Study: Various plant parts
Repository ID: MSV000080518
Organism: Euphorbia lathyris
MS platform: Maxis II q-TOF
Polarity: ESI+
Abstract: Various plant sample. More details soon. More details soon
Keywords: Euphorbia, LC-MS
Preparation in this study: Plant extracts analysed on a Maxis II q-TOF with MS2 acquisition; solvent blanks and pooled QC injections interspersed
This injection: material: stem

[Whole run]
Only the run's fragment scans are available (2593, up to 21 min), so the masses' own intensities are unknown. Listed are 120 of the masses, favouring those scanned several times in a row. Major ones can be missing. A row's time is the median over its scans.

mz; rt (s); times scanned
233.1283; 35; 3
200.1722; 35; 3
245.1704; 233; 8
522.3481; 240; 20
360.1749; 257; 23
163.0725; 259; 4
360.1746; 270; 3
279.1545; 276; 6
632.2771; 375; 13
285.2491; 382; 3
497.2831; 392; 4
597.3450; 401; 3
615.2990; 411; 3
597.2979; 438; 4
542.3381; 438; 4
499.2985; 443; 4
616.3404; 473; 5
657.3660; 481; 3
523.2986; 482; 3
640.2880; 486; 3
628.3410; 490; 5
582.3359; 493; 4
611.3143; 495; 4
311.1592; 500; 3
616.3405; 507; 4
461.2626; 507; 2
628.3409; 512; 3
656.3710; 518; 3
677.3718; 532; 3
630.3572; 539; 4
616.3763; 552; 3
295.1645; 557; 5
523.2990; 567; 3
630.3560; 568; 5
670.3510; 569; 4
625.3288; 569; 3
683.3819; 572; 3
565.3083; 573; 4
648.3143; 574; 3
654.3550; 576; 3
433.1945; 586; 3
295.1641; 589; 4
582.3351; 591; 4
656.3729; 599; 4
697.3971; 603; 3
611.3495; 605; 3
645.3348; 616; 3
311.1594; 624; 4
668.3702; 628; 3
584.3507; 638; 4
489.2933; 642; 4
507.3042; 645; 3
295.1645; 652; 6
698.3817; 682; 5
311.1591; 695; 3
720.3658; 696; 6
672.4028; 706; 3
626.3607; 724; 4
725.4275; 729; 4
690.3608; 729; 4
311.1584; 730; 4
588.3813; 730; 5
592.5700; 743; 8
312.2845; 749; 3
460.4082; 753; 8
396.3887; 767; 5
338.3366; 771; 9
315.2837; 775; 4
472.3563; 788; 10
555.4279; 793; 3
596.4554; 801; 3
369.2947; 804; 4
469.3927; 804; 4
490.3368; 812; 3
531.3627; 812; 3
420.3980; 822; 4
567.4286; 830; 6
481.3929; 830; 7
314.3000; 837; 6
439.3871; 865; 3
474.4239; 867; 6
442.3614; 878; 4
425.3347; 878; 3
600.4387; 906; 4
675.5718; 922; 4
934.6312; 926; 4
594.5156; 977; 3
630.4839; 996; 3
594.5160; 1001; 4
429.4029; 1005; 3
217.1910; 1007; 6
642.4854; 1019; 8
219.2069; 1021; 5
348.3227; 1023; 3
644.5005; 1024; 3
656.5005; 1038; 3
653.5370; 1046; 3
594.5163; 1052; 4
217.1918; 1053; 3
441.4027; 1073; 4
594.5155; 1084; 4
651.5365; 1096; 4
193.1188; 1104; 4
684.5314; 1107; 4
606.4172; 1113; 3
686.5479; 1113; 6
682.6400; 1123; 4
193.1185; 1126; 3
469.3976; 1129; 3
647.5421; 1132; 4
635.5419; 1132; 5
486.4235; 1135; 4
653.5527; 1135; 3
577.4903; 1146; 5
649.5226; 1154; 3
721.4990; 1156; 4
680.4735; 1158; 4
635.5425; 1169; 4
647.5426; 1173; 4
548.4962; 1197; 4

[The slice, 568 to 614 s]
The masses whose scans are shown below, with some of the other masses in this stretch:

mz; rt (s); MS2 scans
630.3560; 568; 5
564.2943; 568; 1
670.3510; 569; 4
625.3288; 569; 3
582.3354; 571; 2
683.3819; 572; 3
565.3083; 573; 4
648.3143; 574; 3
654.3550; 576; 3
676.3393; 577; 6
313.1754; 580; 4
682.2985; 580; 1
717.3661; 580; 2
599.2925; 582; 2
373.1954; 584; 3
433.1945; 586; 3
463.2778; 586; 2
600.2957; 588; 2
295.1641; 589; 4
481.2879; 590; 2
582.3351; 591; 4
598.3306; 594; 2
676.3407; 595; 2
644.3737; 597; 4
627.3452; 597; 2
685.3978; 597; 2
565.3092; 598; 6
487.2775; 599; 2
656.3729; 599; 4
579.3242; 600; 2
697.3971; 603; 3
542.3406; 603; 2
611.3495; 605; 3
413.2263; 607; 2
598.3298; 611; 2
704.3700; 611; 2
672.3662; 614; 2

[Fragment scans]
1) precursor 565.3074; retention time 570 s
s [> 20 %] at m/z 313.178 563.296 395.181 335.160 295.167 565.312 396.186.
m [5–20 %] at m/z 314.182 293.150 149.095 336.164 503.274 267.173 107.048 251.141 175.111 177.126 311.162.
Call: Candidate ion formulas, none certain: C34H46O5P+, score 0.14. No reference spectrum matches.

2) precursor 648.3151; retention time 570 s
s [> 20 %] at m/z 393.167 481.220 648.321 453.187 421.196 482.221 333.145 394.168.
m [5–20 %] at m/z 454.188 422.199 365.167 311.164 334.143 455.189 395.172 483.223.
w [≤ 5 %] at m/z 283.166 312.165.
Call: Candidate ion formulas, none certain: C37H46NO9+, score 0.12. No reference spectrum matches.

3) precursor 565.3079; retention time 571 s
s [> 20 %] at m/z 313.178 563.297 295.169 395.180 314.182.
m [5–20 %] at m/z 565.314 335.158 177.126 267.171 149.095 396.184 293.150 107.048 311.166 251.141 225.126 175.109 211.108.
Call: Candidate ion formulas, none certain: C34H46O5P+, score 0.13. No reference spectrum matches.

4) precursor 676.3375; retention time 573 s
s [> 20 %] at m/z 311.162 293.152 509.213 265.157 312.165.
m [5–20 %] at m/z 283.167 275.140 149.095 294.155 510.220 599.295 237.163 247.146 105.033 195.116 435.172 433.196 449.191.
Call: Candidate ion formulas, none certain: C28H54NO17+, score 0.36. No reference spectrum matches.

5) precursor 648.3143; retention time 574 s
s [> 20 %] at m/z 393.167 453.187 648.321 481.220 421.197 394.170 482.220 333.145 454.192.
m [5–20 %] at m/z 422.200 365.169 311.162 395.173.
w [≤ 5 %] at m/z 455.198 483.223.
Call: Candidate ion formulas, none certain: C30H51NO12P+, score 0.08. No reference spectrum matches.

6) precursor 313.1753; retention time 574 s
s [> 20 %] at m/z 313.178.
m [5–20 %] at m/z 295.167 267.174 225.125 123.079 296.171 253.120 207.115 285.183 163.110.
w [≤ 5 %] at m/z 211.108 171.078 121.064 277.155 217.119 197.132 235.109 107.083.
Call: Neutral losses: H2O to 295.167, 2 H2O to 277.155. Candidate ion formulas, none certain: C13H30O6P+, score 0.25. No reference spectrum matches.

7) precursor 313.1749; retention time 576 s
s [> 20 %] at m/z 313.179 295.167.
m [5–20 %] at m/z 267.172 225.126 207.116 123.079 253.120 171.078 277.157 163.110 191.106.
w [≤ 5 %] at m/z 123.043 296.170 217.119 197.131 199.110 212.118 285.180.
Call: Neutral losses: CO to 285.180. Candidate ion formulas, none certain: C13H30O6P+, score 0.19; C18H26NaO3+, score 0.09. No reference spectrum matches.

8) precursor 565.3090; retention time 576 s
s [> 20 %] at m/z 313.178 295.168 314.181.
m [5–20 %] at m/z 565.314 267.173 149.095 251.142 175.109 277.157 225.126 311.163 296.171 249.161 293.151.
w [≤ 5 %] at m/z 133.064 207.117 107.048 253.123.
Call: Candidate ion formulas, none certain: C34H46O5P+, score 0.09. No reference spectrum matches.

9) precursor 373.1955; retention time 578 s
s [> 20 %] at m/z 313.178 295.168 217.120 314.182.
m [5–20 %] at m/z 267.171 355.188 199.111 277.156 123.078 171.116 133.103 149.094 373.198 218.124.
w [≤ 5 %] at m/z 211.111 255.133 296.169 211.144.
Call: Best ion formula, uncertain: C22H29O5+.
Peak formulas, by exact mass: m/z 373.198 precursor; m/z 355.188 C22H27O4+; m/z 313.178 C20H25O3+; m/z 295.168 C20H23O2+; m/z 277.156 C20H21O+; m/z 267.171 C19H23O+; m/z 217.120 C14H17O2+; m/z 211.111 C15H15O+; m/z 199.111 C14H15O+; m/z 171.116 C13H15+; m/z 123.078 C8H11O+

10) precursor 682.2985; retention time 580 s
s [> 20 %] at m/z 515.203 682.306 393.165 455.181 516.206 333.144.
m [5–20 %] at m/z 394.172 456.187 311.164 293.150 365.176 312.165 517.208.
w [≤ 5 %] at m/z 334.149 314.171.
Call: Best ion formula, uncertain: C38H45NNaO9+. This ion alone may not settle the call.

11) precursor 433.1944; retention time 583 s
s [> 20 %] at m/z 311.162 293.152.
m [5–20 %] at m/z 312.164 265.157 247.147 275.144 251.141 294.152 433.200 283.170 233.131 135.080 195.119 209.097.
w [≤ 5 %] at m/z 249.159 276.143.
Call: The ion is C27H29O5+.
Peak formulas, by exact mass: m/z 433.200 precursor; m/z 311.162 C20H23O3+; m/z 293.152 C20H21O2+; m/z 283.170 C19H23O2+; m/z 275.144 C20H19O+; m/z 265.157 C19H21O+; m/z 251.141 C18H19O+; m/z 247.147 C19H19+; m/z 233.131 C18H17+; m/z 209.097 C15H13O+; m/z 135.080 C9H11O+

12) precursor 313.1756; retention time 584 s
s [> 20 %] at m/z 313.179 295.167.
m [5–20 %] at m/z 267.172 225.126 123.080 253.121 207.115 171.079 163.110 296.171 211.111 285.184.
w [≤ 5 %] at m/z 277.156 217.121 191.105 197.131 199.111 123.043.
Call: The ion is C20H25O3+. This scan alone may not settle the call.
Peak formulas, by exact mass: m/z 313.179 precursor; m/z 295.167 C20H23O2+; m/z 285.184 C19H25O2+; m/z 277.156 C20H21O+; m/z 267.172 C19H23O+; m/z 253.121 C17H17O2+; m/z 225.126 C16H17O+; m/z 217.121 C14H17O2+; m/z 211.111 C15H15O+; m/z 207.115 C16H15+; m/z 199.111 C14H15O+; m/z 197.131 C15H17+; m/z 191.105 C12H15O2+; m/z 171.079 C12H11O+; m/z 163.110 C11H15O+; m/z 123.080 C8H11O+; m/z 123.043 C7H7O2+

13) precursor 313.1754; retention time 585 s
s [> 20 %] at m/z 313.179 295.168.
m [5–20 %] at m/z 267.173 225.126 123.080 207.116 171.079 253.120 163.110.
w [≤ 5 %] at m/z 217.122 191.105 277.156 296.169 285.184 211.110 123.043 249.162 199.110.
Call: Neutral losses: 2 H2O to 277.156. Candidate ion formulas, none certain: C13H30O6P+, score 0.31; C18H26NaO3+, score 0.08. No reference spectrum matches.

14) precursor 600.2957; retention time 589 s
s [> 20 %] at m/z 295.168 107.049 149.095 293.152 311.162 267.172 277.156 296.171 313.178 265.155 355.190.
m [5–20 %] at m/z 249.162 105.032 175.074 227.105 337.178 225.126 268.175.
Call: Best ion formula, uncertain: C36H42NO7+. This ion alone may not settle the call.
Peak formulas, by exact mass: m/z 355.190 C22H27O4+; m/z 337.178 C22H25O3+; m/z 313.178 C20H25O3+; m/z 311.162 C20H23O3+; m/z 295.168 C20H23O2+; m/z 293.152 C20H21O2+; m/z 277.156 C20H21O+; m/z 267.172 C19H23O+; m/z 265.155 C19H21O+; m/z 249.162 C19H21+; m/z 227.105 C15H15O2+; m/z 225.126 C16H17O+; m/z 175.074 C11H11O2+; m/z 149.095 C10H13O+; m/z 107.049 C7H7O+; m/z 105.032 C7H5O+

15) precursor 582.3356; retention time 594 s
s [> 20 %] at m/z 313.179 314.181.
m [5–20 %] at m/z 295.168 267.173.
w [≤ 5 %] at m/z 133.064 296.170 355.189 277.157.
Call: Likely formula C34H44O7 ([M+NH4]+, ion C34H48NO7+).
Peak formulas, by exact mass: m/z 355.189 C22H27O4+; m/z 313.179 C20H25O3+; m/z 295.168 C20H23O2+; m/z 277.157 C20H21O+; m/z 267.173 C19H23O+; m/z 133.064 C9H9O+

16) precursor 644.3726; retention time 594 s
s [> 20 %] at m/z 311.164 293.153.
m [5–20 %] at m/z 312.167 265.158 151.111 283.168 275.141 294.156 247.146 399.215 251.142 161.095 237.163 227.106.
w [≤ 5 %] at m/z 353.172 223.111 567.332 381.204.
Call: Likely formula C36H50O9 ([M+NH4]+, ion C36H54NO9+). This scan alone may not settle the call.
Peak formulas, by exact mass: m/z 567.332 C34H47O7+; m/z 399.215 C24H31O5+; m/z 381.204 C24H29O4+; m/z 353.172 C22H25O4+; m/z 311.164 C20H23O3+; m/z 293.153 C20H21O2+; m/z 283.168 C19H23O2+; m/z 275.141 C20H19O+; m/z 265.158 C19H21O+; m/z 251.142 C18H19O+; m/z 247.146 C19H19+; m/z 237.163 C18H21+; m/z 227.106 C15H15O2+; m/z 223.111 C16H15O+; m/z 161.095 C11H13O+; m/z 151.111 C10H15O+

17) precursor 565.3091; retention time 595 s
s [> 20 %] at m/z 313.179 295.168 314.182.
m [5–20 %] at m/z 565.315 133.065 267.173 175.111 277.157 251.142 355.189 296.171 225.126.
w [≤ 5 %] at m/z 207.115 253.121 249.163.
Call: Candidate ion formulas, none certain: C34H46O5P+, score 0.08. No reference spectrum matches.

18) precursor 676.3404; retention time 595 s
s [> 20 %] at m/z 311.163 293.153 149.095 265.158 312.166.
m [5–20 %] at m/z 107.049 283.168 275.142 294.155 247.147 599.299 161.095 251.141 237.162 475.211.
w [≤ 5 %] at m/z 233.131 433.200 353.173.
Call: Best ion formula, uncertain: C39H50NO9+. This scan alone may not settle the call.
Peak formulas, by exact mass: m/z 599.299 C37H43O7+; m/z 475.211 C29H31O6+; m/z 433.200 C27H29O5+; m/z 353.173 C22H25O4+; m/z 311.163 C20H23O3+; m/z 293.153 C20H21O2+; m/z 283.168 C19H23O2+; m/z 275.142 C20H19O+; m/z 265.158 C19H21O+; m/z 251.141 C18H19O+; m/z 247.147 C19H19+; m/z 237.162 C18H21+; m/z 233.131 C18H17+; m/z 161.095 C11H13O+; m/z 149.095 C10H13O+; m/z 107.049 C7H7O+

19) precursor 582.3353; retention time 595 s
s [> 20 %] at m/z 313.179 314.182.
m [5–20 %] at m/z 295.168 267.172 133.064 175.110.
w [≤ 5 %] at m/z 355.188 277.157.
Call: Likely formula C34H44O7 ([M+NH4]+, ion C34H48NO7+). This scan alone may not settle the call.
Peak formulas, by exact mass: m/z 355.188 C22H27O4+; m/z 313.179 C20H25O3+; m/z 295.168 C20H23O2+; m/z 277.157 C20H21O+; m/z 267.172 C19H23O+; m/z 175.110 C12H15O+; m/z 133.064 C9H9O+

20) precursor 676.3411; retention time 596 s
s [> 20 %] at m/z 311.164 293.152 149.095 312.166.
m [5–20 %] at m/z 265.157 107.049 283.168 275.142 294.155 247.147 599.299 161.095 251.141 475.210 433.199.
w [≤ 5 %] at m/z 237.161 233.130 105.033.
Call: Likely formula C39H46O9 ([M+NH4]+, ion C39H50NO9+). This scan alone may not settle the call.
Peak formulas, by exact mass: m/z 599.299 C37H43O7+; m/z 475.210 C29H31O6+; m/z 433.199 C27H29O5+; m/z 311.164 C20H23O3+; m/z 293.152 C20H21O2+; m/z 283.168 C19H23O2+; m/z 275.142 C20H19O+; m/z 265.157 C19H21O+; m/z 251.141 C18H19O+; m/z 247.147 C19H19+; m/z 237.161 C18H21+; m/z 233.130 C18H17+; m/z 161.095 C11H13O+; m/z 149.095 C10H13O+; m/z 107.049 C7H7O+; m/z 105.033 C7H5O+

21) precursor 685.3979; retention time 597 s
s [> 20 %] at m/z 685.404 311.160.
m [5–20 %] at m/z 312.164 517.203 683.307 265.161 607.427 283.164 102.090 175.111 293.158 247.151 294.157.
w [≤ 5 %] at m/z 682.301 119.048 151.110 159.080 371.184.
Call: Best ion formula, uncertain: C38H57N2O9+. This ion alone may not settle the call.
Peak formulas, by exact mass: m/z 685.404 precursor; m/z 312.164 C12H26NO8+; m/z 293.158 C13H25O7+; m/z 283.164 C14H23N2O4+; m/z 247.151 C12H23O5+; m/z 175.111 C12H15O+; m/z 159.080 C11H11O+; m/z 151.110 C10H15O+; m/z 119.048 C8H7O+; m/z 102.090 C5H12NO+

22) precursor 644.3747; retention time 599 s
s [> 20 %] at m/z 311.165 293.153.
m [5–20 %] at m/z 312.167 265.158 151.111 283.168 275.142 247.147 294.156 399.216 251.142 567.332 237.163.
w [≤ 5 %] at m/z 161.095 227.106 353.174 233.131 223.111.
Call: Likely formula C36H50O9 ([M+NH4]+, ion C36H54NO9+). This scan alone may not settle the call.
Peak formulas, by exact mass: m/z 567.332 C34H47O7+; m/z 399.216 C24H31O5+; m/z 353.174 C22H25O4+; m/z 311.165 C20H23O3+; m/z 293.153 C20H21O2+; m/z 283.168 C19H23O2+; m/z 275.142 C20H19O+; m/z 265.158 C19H21O+; m/z 251.142 C18H19O+; m/z 247.147 C19H19+; m/z 237.163 C18H21+; m/z 233.131 C18H17+; m/z 227.106 C15H15O2+; m/z 223.111 C16H15O+; m/z 161.095 C11H13O+; m/z 151.111 C10H15O+

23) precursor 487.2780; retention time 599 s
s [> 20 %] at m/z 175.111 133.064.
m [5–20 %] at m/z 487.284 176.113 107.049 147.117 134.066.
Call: Best ion formula, uncertain: C32H39O4+.
Peak formulas, by exact mass: m/z 487.284 precursor; m/z 175.111 C12H15O+; m/z 147.117 C11H15+; m/z 133.064 C9H9O+; m/z 107.049 C7H7O+

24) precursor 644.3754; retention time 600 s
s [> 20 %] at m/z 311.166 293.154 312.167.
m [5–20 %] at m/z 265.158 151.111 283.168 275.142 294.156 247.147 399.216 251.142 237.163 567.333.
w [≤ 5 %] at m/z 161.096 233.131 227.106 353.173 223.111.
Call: Best ion formula, uncertain: C36H54NO9+. This scan alone may not settle the call.
Peak formulas, by exact mass: m/z 567.333 C34H47O7+; m/z 399.216 C24H31O5+; m/z 353.173 C22H25O4+; m/z 311.166 C20H23O3+; m/z 293.154 C20H21O2+; m/z 283.168 C19H23O2+; m/z 275.142 C20H19O+; m/z 265.158 C19H21O+; m/z 251.142 C18H19O+; m/z 247.147 C19H19+; m/z 237.163 C18H21+; m/z 233.131 C18H17+; m/z 227.106 C15H15O2+; m/z 223.111 C16H15O+; m/z 161.096 C11H13O+; m/z 151.111 C10H15O+

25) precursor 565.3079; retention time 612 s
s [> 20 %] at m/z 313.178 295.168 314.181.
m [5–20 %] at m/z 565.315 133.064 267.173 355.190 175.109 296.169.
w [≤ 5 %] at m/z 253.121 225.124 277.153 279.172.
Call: Candidate ion formulas, none certain: C34H46O5P+, score 0.13. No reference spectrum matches.

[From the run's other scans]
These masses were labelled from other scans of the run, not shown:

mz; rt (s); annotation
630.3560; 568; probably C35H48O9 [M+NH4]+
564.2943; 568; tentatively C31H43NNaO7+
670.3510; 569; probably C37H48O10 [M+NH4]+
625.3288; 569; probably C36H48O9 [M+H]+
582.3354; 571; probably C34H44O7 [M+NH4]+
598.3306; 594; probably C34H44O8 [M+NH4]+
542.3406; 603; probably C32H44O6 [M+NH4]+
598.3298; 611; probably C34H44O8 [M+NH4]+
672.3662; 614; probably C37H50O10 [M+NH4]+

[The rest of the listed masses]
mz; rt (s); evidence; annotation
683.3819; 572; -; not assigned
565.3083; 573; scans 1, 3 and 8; not assigned
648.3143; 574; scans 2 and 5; not assigned
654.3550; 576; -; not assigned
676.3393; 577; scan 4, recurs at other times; not assigned (perhaps background, or a peak's tail)
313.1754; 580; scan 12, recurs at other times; probably C20H25O3+ (perhaps background, or a peak's tail)
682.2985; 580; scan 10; tentatively C38H45NNaO9+
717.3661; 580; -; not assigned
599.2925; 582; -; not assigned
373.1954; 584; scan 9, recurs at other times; tentatively C22H29O5+ (perhaps background, or a peak's tail)
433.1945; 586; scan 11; C27H29O5+
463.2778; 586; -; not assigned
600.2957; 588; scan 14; tentatively C36H42NO7+
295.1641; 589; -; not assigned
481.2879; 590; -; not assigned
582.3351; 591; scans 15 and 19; probably C34H44O7 [M+NH4]+
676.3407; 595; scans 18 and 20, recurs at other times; probably C39H46O9 [M+NH4]+ (perhaps background, or a peak's tail)
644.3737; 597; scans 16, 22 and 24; probably C36H50O9 [M+NH4]+
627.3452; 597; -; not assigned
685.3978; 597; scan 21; tentatively C38H57N2O9+
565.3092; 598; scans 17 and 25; not assigned
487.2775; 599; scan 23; tentatively C32H39O4+
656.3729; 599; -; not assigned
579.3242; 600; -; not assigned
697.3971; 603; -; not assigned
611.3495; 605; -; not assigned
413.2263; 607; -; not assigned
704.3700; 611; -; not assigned